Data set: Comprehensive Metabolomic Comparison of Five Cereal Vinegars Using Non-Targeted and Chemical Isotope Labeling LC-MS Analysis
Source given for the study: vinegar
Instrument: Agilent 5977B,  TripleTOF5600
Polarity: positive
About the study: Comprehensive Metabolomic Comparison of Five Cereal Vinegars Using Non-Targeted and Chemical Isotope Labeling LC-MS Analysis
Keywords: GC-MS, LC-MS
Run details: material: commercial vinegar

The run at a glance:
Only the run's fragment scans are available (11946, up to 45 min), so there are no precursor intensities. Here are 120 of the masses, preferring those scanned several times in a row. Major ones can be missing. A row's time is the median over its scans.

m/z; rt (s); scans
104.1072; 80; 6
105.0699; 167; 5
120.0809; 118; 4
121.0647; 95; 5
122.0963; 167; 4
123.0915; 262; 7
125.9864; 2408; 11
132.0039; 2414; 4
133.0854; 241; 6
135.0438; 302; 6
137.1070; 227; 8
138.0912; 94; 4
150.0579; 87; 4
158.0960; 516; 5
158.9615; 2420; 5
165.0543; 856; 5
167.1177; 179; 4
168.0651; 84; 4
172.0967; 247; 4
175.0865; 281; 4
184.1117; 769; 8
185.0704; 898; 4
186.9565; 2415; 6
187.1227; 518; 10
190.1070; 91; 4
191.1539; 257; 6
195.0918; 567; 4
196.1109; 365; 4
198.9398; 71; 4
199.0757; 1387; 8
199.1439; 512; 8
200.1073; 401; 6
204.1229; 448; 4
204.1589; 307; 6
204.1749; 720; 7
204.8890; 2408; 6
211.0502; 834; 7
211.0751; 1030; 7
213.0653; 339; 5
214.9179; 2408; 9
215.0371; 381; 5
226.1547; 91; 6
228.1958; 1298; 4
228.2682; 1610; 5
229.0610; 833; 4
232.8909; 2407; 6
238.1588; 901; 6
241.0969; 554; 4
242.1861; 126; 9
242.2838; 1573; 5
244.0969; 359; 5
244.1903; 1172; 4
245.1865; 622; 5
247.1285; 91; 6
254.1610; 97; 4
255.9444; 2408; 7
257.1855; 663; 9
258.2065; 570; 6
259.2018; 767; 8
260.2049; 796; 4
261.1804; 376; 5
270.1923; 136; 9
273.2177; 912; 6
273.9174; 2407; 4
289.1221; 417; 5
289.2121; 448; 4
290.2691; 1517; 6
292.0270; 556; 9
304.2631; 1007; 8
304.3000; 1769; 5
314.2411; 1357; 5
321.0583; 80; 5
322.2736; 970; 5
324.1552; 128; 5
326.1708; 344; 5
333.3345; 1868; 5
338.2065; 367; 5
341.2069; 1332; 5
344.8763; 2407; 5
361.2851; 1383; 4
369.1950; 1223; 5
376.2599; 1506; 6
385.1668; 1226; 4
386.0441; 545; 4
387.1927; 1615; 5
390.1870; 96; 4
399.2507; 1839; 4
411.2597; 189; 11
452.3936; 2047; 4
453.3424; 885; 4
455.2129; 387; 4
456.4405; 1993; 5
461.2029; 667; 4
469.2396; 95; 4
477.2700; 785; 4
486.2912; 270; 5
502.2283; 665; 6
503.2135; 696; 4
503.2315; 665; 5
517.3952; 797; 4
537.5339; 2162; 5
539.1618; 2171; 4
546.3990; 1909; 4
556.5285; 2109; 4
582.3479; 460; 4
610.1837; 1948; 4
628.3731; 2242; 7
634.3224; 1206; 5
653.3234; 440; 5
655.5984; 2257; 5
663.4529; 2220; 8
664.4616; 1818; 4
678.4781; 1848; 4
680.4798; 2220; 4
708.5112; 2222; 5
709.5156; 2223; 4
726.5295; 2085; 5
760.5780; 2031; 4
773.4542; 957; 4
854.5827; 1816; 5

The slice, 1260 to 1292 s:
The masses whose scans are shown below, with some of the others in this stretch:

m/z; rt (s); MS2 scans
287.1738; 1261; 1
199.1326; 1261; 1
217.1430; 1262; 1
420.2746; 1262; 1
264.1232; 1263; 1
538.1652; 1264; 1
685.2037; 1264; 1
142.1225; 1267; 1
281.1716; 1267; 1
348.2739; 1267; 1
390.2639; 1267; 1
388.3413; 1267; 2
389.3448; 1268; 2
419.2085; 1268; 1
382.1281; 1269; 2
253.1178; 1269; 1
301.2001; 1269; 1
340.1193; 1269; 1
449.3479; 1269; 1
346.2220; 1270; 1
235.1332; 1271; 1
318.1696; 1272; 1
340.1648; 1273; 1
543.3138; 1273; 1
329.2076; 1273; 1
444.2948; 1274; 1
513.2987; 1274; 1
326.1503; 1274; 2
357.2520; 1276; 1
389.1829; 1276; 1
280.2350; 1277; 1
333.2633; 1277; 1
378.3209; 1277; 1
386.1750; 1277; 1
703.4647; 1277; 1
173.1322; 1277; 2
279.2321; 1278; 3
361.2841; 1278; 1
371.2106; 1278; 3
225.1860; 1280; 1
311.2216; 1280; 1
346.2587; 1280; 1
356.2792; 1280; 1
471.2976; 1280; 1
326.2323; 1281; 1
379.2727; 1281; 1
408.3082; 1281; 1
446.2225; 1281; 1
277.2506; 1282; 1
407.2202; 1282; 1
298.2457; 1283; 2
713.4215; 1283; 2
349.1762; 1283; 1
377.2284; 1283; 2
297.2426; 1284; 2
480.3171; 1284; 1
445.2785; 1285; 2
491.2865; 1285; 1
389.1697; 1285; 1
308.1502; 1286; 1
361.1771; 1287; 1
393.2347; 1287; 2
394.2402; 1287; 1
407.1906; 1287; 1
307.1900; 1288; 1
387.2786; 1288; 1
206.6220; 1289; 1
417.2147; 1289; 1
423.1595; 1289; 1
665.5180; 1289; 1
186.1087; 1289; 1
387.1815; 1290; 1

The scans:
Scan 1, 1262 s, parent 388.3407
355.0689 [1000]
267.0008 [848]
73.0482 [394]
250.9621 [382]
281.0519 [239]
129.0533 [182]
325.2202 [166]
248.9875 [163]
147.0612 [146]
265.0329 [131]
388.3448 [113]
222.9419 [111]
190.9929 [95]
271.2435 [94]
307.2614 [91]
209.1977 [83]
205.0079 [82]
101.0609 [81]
By mass alone: 101.0609 C5H9O2+. Formula: undetermined. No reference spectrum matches.

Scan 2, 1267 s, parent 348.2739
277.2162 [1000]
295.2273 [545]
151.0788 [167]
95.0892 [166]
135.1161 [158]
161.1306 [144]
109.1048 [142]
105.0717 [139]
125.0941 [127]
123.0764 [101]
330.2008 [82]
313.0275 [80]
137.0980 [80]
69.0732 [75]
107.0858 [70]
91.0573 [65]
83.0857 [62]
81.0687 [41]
Tentative composition C18H38NO5+.
Peaks: 295.2273: C18H31O3+ (2 H2O + NH3 lost) | 277.2162: C18H29O2+ | 135.1161: C10H15+ | 107.0858: C8H11+ | 83.0857: C6H11+

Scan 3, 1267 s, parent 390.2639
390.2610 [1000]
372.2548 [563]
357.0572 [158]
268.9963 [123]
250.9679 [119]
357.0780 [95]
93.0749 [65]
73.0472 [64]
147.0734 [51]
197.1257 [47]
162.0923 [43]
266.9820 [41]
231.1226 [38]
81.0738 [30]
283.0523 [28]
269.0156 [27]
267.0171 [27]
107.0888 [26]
Mass differences fit H2O to 372.2548. Tentative formulas, best first: C23H36NO4+ 0.40. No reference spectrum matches.

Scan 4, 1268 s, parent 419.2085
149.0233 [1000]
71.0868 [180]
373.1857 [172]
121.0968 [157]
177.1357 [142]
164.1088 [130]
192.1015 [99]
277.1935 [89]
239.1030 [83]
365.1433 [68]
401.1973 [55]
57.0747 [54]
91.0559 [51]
By mass alone: 121.0968 C4H13N2O2+, 71.0868 C5H11+. Tentative formulas, best first: C21H28FN4O4+ 0.36. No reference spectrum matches.

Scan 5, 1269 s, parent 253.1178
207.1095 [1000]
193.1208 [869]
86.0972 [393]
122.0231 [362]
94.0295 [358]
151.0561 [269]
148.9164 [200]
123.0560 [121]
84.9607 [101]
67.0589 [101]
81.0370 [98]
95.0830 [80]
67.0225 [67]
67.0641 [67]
Tentative composition C12H17N2O4+.

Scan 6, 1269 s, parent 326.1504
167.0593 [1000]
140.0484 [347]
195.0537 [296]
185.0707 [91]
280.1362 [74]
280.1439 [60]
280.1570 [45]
C18H20N3O3+; most likely C18H19N3O3 as [M+H]+. No structure assigned.
Peaks: 280.1439: C17H18N3O+ (CH2O2 lost) | 185.0707: C11H9N2O+ | 167.0593: C8H9NO3+•

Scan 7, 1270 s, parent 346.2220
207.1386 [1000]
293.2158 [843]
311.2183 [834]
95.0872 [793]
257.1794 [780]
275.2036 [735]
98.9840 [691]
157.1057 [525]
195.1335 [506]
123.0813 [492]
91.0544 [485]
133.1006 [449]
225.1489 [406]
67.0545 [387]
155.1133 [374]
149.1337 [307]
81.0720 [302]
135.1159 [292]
Tentative composition C17H32NO6+. The call may need more than this one scan. Some main peaks are unassigned, so the spectrum may be mixed.

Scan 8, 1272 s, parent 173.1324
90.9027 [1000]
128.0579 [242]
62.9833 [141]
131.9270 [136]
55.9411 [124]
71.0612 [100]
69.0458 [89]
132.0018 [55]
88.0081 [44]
Formula: undetermined. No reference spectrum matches.

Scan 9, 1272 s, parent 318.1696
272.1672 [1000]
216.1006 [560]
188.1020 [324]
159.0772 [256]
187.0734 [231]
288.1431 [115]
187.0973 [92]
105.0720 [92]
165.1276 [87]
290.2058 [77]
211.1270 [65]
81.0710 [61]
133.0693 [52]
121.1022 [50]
Tentative composition C18H24NO4+. A better scan would help confirm this.

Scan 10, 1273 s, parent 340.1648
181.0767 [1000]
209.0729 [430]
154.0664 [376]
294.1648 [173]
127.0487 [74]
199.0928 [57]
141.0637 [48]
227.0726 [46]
C19H22N3O3+; most likely C19H21N3O3 as [M+H]+. No structure assigned.
Peaks: 209.0729: C13H9N2O+ | 181.0767: C12H9N2+ | 154.0664: C11H8N+
Ranked candidates for C19H21N3O3 [M+H]+: 0.07 Cc1nc(C(=O)NC(CC(C)C)C(=O)O)cc2c1[nH]c1ccccc12 | 0.07 CCC(C)C(NC(=O)c1cc2c([nH]c3ccccc32)c(C)n1)C(=O)O | 0.86 none of these

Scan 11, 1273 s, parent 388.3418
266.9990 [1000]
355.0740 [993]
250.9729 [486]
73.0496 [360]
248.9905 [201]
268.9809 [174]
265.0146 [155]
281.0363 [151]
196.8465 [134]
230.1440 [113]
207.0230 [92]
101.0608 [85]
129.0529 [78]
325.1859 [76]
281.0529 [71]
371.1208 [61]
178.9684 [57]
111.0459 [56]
Reads as siloxane background ion.

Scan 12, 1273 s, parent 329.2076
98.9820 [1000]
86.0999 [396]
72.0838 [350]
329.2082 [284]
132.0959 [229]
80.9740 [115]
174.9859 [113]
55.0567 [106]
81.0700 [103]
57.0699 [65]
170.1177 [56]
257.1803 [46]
By mass alone: 81.0700 C6H9+, 57.0699 C4H9+. Formula: undetermined. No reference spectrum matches.

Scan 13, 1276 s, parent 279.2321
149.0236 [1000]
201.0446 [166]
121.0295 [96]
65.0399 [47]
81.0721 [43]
The ion is C18H31O2+. A better scan would help confirm this. Some main peaks are unassigned, so the spectrum may be mixed.

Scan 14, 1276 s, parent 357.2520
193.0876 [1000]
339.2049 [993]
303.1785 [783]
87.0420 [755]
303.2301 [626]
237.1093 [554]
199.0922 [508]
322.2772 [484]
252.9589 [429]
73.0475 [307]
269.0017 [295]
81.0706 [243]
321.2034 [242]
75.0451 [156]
By mass alone: 81.0706 C6H9+, 75.0451 C3H7O2+. Formula: undetermined. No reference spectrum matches.

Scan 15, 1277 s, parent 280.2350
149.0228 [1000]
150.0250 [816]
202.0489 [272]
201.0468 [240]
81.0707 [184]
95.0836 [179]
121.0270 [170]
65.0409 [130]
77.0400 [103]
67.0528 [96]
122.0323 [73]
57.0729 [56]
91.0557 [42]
Tentative composition C18H31O2+. The selected precursor is its M+1 isotope peak.

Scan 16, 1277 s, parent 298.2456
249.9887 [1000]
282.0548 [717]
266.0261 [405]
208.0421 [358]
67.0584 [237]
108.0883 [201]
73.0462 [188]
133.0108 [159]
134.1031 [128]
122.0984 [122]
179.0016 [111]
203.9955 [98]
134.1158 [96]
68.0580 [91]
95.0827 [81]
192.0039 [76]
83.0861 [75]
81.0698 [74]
Tentative composition C18H33O3+. The selected precursor is its M+1 isotope peak.

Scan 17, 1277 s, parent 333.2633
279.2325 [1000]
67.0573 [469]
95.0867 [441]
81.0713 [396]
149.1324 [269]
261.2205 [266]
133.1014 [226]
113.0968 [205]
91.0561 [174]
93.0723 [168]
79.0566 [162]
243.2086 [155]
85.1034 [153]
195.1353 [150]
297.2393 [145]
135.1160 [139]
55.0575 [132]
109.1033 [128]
Tentative composition C18H37O5+. This ion alone may not settle the call.
Peaks: 279.2325: C18H31O2+ (3 H2O lost) | 261.2205: C18H29O+ | 149.1324: C11H17+ | 135.1160: C10H15+ | 133.1014: C10H13+ | 113.0968: C7H13O+ | 95.0867: C7H11+

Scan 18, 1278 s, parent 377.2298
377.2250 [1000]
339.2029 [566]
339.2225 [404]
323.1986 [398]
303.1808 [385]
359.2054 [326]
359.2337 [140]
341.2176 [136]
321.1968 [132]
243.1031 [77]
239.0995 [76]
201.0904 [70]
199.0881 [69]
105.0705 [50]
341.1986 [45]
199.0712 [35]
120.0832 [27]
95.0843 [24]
Mass differences fit 3 H2O to 323.1986. By mass alone: 105.0705 C8H9+. Formula: undetermined. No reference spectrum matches.

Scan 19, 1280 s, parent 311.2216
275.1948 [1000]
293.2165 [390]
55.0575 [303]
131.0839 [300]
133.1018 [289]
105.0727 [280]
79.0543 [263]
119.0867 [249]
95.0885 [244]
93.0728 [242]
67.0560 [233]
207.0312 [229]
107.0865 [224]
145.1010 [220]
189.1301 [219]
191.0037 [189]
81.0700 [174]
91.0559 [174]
The ion is C18H31O4+. Some main peaks are unassigned, so the spectrum may be mixed.

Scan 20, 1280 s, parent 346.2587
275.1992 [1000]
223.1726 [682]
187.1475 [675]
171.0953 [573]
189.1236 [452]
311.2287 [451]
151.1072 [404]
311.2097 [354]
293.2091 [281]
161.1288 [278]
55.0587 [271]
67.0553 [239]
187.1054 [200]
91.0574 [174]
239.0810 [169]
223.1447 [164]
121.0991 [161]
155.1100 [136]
Tentative composition C18H36NO5+. Some main peaks are unassigned, so the spectrum may be mixed.

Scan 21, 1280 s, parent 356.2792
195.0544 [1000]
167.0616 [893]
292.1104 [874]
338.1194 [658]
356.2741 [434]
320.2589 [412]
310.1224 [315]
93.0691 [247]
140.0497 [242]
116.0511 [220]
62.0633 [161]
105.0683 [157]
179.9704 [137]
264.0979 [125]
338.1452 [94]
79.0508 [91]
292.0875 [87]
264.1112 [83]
Tentative composition C20H38NO4+.

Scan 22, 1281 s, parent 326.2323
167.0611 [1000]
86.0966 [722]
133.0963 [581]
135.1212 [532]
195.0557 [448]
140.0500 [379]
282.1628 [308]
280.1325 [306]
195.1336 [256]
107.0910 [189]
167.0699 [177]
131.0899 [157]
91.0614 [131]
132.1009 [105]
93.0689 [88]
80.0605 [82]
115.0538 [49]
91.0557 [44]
Tentative composition C18H32NO4+. Some main peaks are unassigned, so the spectrum may be mixed.

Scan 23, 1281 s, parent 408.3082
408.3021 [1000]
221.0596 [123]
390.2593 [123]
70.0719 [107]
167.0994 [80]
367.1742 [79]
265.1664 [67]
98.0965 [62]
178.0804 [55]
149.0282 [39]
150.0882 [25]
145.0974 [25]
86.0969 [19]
By mass alone: 98.0965 C6H12N+, 86.0969 C5H12N+. Possible markers: 86.0969 (leucine or isoleucine immonium). Formula: undetermined. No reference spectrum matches.

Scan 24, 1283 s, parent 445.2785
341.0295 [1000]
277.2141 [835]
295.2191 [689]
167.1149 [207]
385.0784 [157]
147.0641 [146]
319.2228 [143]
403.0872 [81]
Tentative composition C23H41O8+. A better scan would help confirm this. Some main peaks are unassigned, so the spectrum may be mixed.

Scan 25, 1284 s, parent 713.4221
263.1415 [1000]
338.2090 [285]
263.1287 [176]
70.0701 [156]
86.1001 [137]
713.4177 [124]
Tentative formulas, best first: C39H62NaO10+ 0.12. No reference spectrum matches.

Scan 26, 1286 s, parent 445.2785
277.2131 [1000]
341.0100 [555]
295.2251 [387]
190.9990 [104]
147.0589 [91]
Tentative composition C23H41O8+.

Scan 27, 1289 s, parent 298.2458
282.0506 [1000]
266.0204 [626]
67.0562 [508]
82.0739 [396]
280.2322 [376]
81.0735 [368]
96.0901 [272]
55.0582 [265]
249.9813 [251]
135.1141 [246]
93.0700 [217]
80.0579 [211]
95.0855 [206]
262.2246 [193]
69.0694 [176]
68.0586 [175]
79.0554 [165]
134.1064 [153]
Tentative composition C18H33O3+. The selected precursor is its M+1 isotope peak.

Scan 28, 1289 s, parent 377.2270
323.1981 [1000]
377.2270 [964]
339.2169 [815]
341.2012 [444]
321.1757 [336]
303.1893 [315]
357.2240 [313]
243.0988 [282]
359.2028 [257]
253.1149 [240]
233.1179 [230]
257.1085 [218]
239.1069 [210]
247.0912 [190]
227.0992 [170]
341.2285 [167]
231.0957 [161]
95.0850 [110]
Mass differences fit HF to 357.2240, 3 H2O to 323.1981. Formula: undetermined. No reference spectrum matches.

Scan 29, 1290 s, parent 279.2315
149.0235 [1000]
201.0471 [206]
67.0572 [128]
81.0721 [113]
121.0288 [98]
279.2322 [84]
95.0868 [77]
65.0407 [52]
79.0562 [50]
The ion is C18H31O2+. A better scan would help confirm this. Some main peaks are unassigned, so the spectrum may be mixed.

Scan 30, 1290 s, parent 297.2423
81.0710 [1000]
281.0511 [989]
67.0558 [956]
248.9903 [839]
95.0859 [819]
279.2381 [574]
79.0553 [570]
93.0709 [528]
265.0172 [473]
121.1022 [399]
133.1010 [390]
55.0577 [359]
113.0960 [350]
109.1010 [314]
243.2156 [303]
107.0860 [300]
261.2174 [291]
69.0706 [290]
Tentative composition C18H33O3+. Some main peaks are unassigned, so the spectrum may be mixed.

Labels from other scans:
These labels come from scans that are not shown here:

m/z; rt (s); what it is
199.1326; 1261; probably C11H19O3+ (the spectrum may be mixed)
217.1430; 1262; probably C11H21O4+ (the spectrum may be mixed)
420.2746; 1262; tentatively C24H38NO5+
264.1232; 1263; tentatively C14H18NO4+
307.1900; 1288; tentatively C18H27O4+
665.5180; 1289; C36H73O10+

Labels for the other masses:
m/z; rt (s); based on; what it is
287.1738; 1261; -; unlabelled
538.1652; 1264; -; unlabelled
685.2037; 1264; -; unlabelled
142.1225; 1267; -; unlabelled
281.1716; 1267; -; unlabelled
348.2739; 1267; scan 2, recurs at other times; tentatively C18H38NO5+ (perhaps background, or a peak's tail)
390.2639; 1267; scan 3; unlabelled
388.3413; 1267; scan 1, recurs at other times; unlabelled (perhaps background, or a peak's tail)
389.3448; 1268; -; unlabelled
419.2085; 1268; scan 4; unlabelled
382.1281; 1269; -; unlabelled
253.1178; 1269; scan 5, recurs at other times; tentatively C12H17N2O4+ (perhaps background, or a peak's tail)
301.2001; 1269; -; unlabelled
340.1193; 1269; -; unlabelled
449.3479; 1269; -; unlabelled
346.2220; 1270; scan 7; tentatively C17H32NO6+ (the spectrum may be mixed)
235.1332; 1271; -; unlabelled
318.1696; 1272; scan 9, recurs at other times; tentatively C18H24NO4+ (perhaps background, or a peak's tail)
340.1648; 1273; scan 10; probably C19H21N3O3 [M+H]+
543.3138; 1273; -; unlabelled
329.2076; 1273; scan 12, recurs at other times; unlabelled (perhaps background, or a peak's tail)
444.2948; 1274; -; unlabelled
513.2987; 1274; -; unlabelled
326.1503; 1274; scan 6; probably C18H19N3O3 [M+H]+
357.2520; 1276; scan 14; unlabelled
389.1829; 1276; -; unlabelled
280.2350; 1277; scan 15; perhaps an isotope peak of C18H31O2+
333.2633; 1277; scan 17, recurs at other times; tentatively C18H37O5+ (perhaps background, or a peak's tail)
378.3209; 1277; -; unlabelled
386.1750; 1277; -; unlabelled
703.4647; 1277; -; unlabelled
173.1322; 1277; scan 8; unlabelled
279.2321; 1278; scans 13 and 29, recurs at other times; probably C18H31O2+ (the spectrum may be mixed) (perhaps background, or a peak's tail)
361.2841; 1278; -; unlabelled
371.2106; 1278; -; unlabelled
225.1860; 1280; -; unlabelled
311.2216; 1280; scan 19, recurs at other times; probably C18H31O4+ (the spectrum may be mixed) (perhaps background, or a peak's tail)
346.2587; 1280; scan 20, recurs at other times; tentatively C18H36NO5+ (the spectrum may be mixed) (perhaps background, or a peak's tail)
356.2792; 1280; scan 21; tentatively C20H38NO4+
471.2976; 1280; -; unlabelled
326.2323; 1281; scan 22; tentatively C18H32NO4+ (the spectrum may be mixed)
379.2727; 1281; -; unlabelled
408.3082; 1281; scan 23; unlabelled
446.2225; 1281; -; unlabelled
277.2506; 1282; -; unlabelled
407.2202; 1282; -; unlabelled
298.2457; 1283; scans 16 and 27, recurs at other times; perhaps an isotope peak of C18H33O3+ (perhaps background, or a peak's tail)
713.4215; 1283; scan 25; unlabelled
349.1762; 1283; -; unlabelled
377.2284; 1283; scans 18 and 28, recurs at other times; unlabelled (perhaps background, or a peak's tail)
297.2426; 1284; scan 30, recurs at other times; tentatively C18H33O3+ (the spectrum may be mixed) (perhaps background, or a peak's tail)
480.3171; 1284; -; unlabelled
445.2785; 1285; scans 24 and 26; tentatively C23H41O8+ (the spectrum may be mixed)
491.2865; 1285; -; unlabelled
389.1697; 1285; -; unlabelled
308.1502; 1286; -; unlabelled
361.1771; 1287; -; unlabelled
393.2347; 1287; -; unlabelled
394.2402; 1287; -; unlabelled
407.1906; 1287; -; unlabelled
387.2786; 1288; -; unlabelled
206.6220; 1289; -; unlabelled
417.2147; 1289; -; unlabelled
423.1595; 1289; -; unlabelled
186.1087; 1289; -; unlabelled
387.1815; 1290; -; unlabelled